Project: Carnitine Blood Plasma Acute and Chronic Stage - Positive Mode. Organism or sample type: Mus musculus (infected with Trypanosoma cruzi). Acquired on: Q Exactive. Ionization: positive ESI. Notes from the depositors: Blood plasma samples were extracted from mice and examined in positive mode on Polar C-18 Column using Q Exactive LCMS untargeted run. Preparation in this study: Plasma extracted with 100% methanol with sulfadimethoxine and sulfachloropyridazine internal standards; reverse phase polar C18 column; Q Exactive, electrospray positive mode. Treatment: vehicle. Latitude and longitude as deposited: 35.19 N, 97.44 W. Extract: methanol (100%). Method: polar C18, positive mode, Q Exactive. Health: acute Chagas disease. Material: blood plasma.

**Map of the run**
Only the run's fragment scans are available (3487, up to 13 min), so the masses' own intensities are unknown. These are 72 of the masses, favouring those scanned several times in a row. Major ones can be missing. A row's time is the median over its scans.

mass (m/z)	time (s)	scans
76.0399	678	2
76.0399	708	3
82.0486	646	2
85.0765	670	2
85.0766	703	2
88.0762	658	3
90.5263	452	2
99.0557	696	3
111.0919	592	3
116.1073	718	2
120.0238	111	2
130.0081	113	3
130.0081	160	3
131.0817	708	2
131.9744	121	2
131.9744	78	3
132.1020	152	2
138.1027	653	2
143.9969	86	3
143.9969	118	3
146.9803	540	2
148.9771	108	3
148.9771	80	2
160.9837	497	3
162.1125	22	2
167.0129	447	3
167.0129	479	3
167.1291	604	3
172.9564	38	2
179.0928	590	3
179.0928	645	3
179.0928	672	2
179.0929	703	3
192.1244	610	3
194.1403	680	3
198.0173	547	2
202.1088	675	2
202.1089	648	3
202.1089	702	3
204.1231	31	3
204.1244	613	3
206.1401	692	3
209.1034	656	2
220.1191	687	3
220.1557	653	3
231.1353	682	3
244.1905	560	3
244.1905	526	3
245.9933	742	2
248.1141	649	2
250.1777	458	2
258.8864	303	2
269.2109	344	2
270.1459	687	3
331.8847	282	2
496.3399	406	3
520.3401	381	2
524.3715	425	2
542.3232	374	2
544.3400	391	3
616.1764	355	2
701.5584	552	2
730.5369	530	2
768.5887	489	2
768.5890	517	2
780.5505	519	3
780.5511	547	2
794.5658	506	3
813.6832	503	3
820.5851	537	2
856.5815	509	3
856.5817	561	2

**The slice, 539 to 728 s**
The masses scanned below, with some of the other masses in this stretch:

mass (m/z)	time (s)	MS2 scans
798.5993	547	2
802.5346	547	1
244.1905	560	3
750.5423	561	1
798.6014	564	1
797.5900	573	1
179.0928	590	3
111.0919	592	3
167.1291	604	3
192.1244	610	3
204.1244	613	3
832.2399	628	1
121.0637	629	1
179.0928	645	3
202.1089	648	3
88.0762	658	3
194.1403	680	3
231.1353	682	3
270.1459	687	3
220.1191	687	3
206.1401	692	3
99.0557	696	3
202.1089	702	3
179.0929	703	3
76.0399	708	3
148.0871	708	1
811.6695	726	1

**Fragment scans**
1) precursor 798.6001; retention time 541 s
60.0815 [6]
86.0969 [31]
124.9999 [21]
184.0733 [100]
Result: Ion formula C45H85NO8P+; adduct and structure open. Estimated probability 0.99. Class: Glycerophospholipids.
Peak formulas, by exact mass:
  60.0815: C3H10N+
  86.0969: C5H12N+
  124.9999: C2H6O4P+
  184.0733: C5H15NO4P+

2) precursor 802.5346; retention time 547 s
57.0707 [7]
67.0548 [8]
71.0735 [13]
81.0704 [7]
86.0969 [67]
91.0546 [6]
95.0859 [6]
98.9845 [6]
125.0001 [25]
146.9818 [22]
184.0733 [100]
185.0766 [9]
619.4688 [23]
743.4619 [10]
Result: Ion C46H77NO8P+, likely [M+H]+ of C46H76NO8P; structure open. Estimated probability 0.79. Class: Glycerophospholipids.
Peak formulas, by exact mass:
  57.0707: C4H9+
  67.0548: C5H7+
  81.0704: C6H9+
  86.0969: C5H12N+
  91.0546: C7H7+
  95.0859: C7H11+
  98.9845: H4O4P+
  125.0001: C2H6O4P+
  184.0733: C5H15NO4P+
  619.4688: C34H68O7P+

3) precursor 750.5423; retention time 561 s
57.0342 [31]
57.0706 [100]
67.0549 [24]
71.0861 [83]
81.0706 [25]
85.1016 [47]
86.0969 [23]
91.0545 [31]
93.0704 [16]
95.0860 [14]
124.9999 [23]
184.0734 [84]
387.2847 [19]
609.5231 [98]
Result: Ion formula C43H77NO7P+; adduct and structure open. Estimated probability 0.96. Class: Glycerophospholipids.
Peak formulas, by exact mass:
  57.0342: C3H5O+
  57.0706: C4H9+
  67.0549: C5H7+
  71.0861: C5H11+
  81.0706: C6H9+
  85.1016: C6H13+
  86.0969: C5H12N+
  91.0545: C7H7+
  93.0704: C7H9+
  95.0860: C7H11+
  124.9999: C2H6O4P+
  184.0734: C5H15NO4P+

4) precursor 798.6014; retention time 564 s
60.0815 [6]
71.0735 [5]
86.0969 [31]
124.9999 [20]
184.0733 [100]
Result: Ion formula C45H85NO8P+; adduct and structure open. Estimated probability 0.99.
Peak formulas, by exact mass:
  60.0815: C3H10N+
  86.0969: C5H12N+
  124.9999: C2H6O4P+
  184.0733: C5H15NO4P+

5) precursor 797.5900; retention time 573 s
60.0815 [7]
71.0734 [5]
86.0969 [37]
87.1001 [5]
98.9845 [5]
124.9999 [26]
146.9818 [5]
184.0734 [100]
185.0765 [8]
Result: Ion formula probably C45H83NO8P+.

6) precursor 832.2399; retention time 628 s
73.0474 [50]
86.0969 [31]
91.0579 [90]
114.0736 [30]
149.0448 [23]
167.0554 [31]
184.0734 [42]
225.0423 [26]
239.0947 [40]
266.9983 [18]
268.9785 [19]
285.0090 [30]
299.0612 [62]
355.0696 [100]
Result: Likely siloxane background ion. Estimated probability 0.95.

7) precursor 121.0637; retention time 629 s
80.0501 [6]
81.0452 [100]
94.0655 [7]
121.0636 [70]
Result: Low-mass fragments fit 81.0452 C4H5N2+, 80.0501 C5H6N+.

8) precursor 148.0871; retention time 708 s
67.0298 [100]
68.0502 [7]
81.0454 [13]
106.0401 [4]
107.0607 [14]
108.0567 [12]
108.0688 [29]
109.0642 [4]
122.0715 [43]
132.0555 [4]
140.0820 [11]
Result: Ion formula probably C8H10N3+. May be an in-source fragment. Estimated probability 0.61.
Peak formulas, by exact mass:
  67.0298: C3H3N2+
  68.0502: C4H6N+
  81.0454: C4H5N2+
  106.0401: C5H4N3+
  107.0607: C6H7N2+
  108.0567: C5H6N3+
  108.0688: C6H8N2+•
  122.0715: C6H8N3+
  132.0555: C7H6N3+

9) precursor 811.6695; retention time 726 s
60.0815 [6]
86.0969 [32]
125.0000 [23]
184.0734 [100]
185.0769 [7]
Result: SM 42:3;O2, C47H91N2O6P, [M+H]+; sphingomyelin by its class-specific fragments. Sum composition; the individual chains are not resolved.
Peak formulas, by exact mass:
  60.0815: C3H10N+
  86.0969: C5H12N+
  125.0000: C2H6O4P+
  184.0734: C5H15NO4P+

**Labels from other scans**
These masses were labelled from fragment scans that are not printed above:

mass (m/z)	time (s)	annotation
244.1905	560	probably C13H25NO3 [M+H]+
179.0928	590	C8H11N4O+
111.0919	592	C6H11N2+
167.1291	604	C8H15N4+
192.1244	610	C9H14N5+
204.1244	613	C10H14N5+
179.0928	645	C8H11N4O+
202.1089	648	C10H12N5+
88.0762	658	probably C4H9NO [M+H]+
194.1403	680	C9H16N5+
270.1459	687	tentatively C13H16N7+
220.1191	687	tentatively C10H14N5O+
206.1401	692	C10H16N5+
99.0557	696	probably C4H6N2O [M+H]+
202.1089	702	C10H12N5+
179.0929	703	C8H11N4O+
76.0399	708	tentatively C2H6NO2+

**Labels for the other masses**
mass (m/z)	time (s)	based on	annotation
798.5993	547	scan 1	C45H85NO8P+
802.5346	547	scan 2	probably C46H76NO8P [M+H]+
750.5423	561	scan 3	C43H77NO7P+
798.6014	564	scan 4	C45H85NO8P+
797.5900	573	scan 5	perhaps an isotope peak of C45H83NO8P+
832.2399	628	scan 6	probably a siloxane background ion
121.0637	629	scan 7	unlabelled
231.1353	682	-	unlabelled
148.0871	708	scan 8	tentatively C8H10N3+
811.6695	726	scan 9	SM 42:3;O2, C47H91N2O6P [M+H]+